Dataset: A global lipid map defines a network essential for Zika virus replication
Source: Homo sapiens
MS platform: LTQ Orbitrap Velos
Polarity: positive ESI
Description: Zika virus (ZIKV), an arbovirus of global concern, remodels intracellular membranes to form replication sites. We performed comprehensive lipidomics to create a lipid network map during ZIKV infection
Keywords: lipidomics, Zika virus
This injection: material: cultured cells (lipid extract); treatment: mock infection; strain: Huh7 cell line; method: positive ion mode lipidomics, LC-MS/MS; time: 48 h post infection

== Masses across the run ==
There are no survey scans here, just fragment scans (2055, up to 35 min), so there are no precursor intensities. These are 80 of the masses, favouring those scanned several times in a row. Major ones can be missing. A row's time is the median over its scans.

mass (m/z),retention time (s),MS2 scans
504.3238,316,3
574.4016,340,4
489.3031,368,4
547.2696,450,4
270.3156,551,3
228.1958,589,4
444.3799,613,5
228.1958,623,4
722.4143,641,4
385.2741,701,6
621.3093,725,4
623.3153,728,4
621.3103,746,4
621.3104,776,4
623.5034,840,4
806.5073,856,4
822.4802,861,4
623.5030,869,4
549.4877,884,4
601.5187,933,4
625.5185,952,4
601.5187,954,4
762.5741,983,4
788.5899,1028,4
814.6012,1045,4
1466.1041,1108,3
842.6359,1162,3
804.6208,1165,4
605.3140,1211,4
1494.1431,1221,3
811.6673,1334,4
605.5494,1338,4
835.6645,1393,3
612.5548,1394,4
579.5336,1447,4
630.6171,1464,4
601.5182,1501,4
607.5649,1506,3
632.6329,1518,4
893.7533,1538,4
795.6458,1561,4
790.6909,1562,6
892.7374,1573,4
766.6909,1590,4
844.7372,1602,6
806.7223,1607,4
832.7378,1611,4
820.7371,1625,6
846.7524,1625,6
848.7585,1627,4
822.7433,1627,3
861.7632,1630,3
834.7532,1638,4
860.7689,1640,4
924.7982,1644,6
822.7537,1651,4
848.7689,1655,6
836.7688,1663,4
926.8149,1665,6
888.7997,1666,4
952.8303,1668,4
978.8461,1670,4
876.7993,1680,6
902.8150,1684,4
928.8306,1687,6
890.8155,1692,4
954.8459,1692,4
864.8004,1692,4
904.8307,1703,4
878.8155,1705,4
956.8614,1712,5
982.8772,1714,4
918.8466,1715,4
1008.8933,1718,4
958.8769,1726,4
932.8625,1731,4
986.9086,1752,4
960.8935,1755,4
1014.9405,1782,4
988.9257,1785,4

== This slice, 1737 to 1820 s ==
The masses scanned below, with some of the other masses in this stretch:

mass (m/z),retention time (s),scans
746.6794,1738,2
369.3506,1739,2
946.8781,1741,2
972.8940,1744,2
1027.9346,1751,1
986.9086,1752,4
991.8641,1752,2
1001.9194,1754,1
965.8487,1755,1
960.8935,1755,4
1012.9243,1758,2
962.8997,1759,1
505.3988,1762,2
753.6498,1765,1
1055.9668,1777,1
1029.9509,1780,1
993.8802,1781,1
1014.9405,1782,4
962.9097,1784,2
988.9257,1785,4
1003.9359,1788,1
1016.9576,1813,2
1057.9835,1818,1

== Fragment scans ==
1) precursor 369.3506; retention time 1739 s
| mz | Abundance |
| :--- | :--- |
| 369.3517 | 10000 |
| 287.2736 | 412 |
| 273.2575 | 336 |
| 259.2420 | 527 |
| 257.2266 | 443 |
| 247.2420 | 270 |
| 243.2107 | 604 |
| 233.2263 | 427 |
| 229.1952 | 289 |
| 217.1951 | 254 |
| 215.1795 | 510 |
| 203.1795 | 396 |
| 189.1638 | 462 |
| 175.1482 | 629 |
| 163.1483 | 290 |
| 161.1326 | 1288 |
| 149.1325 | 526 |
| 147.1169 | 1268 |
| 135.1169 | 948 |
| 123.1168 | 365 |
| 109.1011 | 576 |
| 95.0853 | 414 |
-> Ion formula C27H45+; adduct and structure open. (p = 1.00). Likely class: Steroids and steroid derivatives.
Annotated peaks: 369.3517: precursor | 287.2736: C21H35+ (C6H10 lost) | 273.2575: C20H33+ (C7H12 lost) | 259.2420: C19H31+ | 257.2266: C19H29+ | 247.2420: C18H31+ | 243.2107: C18H27+ | 233.2263: C17H29+ | 229.1952: C17H25+ | 217.1951: C16H25+ | 215.1795: C16H23+ | 203.1795: C15H23+ | 189.1638: C14H21+ | 175.1482: C13H19+ | 163.1483: C12H19+ | 161.1326: C12H17+ | 149.1325: C11H17+ | 147.1169: C11H15+ | 135.1169: C10H15+ | 123.1168: C9H15+ | 109.1011: C8H13+ | 95.0853: C7H11+

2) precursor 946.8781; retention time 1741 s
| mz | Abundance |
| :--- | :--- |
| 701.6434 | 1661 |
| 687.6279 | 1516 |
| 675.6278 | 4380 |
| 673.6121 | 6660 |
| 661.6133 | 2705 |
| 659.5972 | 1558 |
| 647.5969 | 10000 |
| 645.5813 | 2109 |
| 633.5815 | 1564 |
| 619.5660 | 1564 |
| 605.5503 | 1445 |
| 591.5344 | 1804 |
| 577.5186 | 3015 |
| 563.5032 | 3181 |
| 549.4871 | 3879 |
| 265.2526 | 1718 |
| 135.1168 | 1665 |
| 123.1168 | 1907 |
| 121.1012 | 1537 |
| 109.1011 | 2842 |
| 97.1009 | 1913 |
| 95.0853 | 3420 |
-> [M+NH4]+ of TG 57:2, C60H112O6 (rule-based lipid annotation).
Annotated peaks: 701.6434: C46H85O4+ | 687.6279: C45H83O4+ | 675.6278: C44H83O4+ | 673.6121: C44H81O4+ | 661.6133: C43H81O4+ | 659.5972: C43H79O4+ | 647.5969: C42H79O4+ | 645.5813: C42H77O4+ | 633.5815: C41H77O4+ | 619.5660: C40H75O4+ | 605.5503: C39H73O4+ | 591.5344: C38H71O4+ | 577.5186: C37H69O4+ | 563.5032: C36H67O4+ | 549.4871: C35H65O4+ | 265.2526: C18H33O+ | 135.1168: C10H15+ | 123.1168: C9H15+ | 121.1012: C9H13+ | 109.1011: C8H13+ | 97.1009: C7H13+ | 95.0853: C7H11+

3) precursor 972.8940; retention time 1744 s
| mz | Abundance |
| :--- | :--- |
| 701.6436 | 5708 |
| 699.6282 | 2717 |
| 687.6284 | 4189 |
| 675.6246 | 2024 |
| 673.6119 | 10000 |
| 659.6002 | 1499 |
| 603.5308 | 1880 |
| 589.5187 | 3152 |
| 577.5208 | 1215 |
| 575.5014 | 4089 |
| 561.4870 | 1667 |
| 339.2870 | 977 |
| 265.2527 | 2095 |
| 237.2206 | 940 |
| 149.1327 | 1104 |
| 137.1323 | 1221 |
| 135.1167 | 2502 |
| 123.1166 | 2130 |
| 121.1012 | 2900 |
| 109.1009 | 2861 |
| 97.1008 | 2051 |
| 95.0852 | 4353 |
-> [M+NH4]+ of TG 59:3, C62H114O6 (rule-based lipid annotation). Only the total of carbons and double bonds is known.
Annotated peaks: 701.6436: C46H85O4+ | 699.6282: C46H83O4+ | 687.6284: C45H83O4+ | 673.6119: C44H81O4+ | 659.6002: C43H79O4+ | 589.5187: C38H69O4+ | 577.5208: C37H69O4+ | 575.5014: C37H67O4+ | 561.4870: C36H65O4+ | 265.2527: C18H33O+ | 237.2206: C16H29O+ | 149.1327: C11H17+ | 137.1323: C10H17+ | 135.1167: C10H15+ | 123.1166: C9H15+ | 121.1012: C9H13+ | 109.1009: C8H13+ | 97.1008: C7H13+ | 95.0852: C7H11+

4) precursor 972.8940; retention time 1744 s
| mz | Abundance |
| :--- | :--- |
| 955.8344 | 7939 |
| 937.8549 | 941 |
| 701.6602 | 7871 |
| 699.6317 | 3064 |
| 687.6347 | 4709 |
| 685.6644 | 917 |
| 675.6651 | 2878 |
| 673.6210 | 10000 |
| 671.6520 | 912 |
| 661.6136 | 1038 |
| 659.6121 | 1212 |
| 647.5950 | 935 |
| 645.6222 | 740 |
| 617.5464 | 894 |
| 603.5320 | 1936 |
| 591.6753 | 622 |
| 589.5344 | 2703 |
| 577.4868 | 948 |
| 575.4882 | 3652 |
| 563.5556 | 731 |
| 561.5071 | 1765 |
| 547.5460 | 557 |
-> Ion formula C62H118NO6+; adduct and structure open. (p = 0.97). Likely class: Glycerolipids.
Annotated peaks: 937.8549: C62H113O5+ (H2O + NH3 lost) | 699.6317: C46H83O4+ | 675.6651: C45H87O3+ | 671.6520: C42H87O5+ | 661.6136: C43H81O4+ | 647.5950: C42H79O4+ | 603.5320: C39H71O4+ | 575.4882: C36H65NO4+• | 561.5071: C33H69O6+ | 547.5460: C37H71O2+

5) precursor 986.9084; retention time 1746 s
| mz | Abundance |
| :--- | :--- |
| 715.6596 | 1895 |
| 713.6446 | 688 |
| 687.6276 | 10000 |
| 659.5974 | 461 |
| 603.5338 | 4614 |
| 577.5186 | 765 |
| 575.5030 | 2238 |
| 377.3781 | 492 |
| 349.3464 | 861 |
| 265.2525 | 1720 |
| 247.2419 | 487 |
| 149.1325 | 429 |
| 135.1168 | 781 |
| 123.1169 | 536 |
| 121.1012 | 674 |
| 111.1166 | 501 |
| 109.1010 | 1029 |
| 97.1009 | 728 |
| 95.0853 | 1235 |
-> Level 3: TG 60:3 | C63H116O6 | [M+NH4]+.
Annotated peaks: 715.6596: C47H87O4+ | 713.6446: C47H85O4+ | 687.6276: C45H83O4+ | 659.5974: C43H79O4+ | 603.5338: C39H71O4+ | 577.5186: C37H69O4+ | 575.5030: C37H67O4+ | 377.3781: C26H49O+ | 349.3464: C24H45O+ | 265.2525: C18H33O+ | 247.2419: C18H31+ | 149.1325: C11H17+ | 135.1168: C10H15+ | 123.1169: C9H15+ | 121.1012: C9H13+ | 111.1166: C8H15+ | 109.1010: C8H13+ | 97.1009: C7H13+ | 95.0853: C7H11+

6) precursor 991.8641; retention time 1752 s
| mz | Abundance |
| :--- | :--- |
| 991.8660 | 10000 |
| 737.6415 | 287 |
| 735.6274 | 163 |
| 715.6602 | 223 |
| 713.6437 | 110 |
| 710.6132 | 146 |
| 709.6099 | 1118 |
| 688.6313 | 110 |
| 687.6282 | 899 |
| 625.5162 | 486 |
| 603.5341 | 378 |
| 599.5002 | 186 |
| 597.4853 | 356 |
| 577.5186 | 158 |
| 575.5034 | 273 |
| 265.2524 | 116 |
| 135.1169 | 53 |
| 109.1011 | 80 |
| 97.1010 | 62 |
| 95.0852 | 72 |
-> Elutes with scan 5, and together they fit one molecule, C63H116O6, as [M+NH4]+ there and [M+Na]+ here. So this ion is probably C63H116NaO6+.
Annotated peaks: 991.8660: precursor | 735.6274: C47H84NaO4+ | 625.5162: C39H70NaO4+ | 599.5002: C37H68NaO4+ | 265.2524: C18H33O+ | 135.1169: C10H15+ | 109.1011: C8H13+ | 97.1010: C7H13+ | 95.0852: C7H11+

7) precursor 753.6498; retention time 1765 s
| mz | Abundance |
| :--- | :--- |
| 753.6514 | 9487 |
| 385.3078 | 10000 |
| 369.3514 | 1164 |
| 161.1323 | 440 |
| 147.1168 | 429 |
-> Tentatively the lipid CE 24:3 (C51H86O2, [M+Na]+). (p = 0.62).
Annotated peaks: 753.6514: precursor | 385.3078: C24H42NaO2+ | 369.3514: C27H45+ | 161.1323: C12H17+ | 147.1168: C11H15+

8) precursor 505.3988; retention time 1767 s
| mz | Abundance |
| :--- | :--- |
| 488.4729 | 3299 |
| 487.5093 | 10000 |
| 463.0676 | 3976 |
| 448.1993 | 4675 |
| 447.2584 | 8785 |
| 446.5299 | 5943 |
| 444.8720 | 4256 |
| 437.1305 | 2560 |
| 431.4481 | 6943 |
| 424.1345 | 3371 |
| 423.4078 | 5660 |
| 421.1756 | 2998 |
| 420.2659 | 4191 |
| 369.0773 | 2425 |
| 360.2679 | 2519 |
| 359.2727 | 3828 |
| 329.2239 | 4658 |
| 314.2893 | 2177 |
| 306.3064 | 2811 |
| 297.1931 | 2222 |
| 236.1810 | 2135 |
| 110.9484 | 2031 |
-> Best ion formula, uncertain: C30H53N2O4+. A better scan would help confirm this. Much of the strong signal is not assigned to this ion.

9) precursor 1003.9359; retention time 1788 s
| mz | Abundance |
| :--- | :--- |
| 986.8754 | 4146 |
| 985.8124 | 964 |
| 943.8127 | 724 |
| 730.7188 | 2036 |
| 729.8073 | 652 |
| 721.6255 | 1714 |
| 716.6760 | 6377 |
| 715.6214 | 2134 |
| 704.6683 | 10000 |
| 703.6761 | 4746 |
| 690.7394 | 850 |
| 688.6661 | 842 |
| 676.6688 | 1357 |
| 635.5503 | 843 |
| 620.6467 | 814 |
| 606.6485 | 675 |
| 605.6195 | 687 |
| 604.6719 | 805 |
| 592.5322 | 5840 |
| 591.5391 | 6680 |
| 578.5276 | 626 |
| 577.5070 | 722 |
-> Ion formula C63H123N2O6+; adduct and structure open. Another ion of the same compound would help confirm this. (p = 0.92).
Annotated peaks: 716.6760: C43H90NO6+ | 592.5322: C37H70NO4+

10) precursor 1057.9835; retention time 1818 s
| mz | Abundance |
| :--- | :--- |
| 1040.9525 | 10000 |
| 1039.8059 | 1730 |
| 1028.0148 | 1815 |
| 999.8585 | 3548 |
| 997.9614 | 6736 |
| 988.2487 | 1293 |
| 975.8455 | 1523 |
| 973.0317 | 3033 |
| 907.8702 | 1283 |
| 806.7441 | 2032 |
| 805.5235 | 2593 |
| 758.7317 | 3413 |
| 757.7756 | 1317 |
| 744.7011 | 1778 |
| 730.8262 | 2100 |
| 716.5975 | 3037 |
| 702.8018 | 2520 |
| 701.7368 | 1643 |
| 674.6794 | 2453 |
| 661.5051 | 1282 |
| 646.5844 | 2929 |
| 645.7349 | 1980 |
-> Best ion formula, uncertain: C67H129N2O6+. Another ion of the same compound would help confirm this.

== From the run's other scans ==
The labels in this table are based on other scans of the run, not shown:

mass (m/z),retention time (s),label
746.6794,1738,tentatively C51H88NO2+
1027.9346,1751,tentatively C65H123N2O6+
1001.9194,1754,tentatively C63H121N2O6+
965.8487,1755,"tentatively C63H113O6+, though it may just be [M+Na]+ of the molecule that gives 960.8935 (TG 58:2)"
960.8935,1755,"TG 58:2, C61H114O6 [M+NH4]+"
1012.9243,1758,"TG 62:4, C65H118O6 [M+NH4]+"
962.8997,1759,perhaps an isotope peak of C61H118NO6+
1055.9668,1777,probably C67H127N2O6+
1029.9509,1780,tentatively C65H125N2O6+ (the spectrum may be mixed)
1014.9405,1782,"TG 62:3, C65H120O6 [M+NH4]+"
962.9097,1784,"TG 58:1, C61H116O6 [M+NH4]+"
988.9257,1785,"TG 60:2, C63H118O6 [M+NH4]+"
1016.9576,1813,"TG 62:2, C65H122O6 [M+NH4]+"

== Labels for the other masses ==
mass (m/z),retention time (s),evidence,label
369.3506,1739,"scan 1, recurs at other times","C27H45+ (perhaps background, or a peak's tail)"
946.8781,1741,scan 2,"TG 57:2, C60H112O6 [M+NH4]+"
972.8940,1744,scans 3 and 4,"TG 59:3, C62H114O6 [M+NH4]+"
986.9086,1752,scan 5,"TG 60:3, C63H116O6 [M+NH4]+"
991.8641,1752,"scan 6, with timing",probably [M+Na]+ of the molecule that gives 986.9086 (TG 60:3)
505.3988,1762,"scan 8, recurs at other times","tentatively C30H53N2O4+ (the spectrum may be mixed) (perhaps background, or a peak's tail)"
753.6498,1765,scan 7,"tentatively CE 24:3, C51H86O2 [M+Na]+"
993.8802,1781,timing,probably [M+Na]+ of the molecule that gives 988.9257 (TG 60:2)
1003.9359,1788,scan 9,probably C63H123N2O6+
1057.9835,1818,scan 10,tentatively C67H129N2O6+

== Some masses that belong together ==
- At 1752 s, 2 masses probably come from one molecule, TG 60:3 (C63H116O6): 986.9086 [M+NH4]+ and 991.8641 [M+Na]+.
- At 1785 s, 2 masses probably come from one molecule, TG 60:2 (C63H118O6): 988.9257 [M+NH4]+ and 993.8802 [M+Na]+.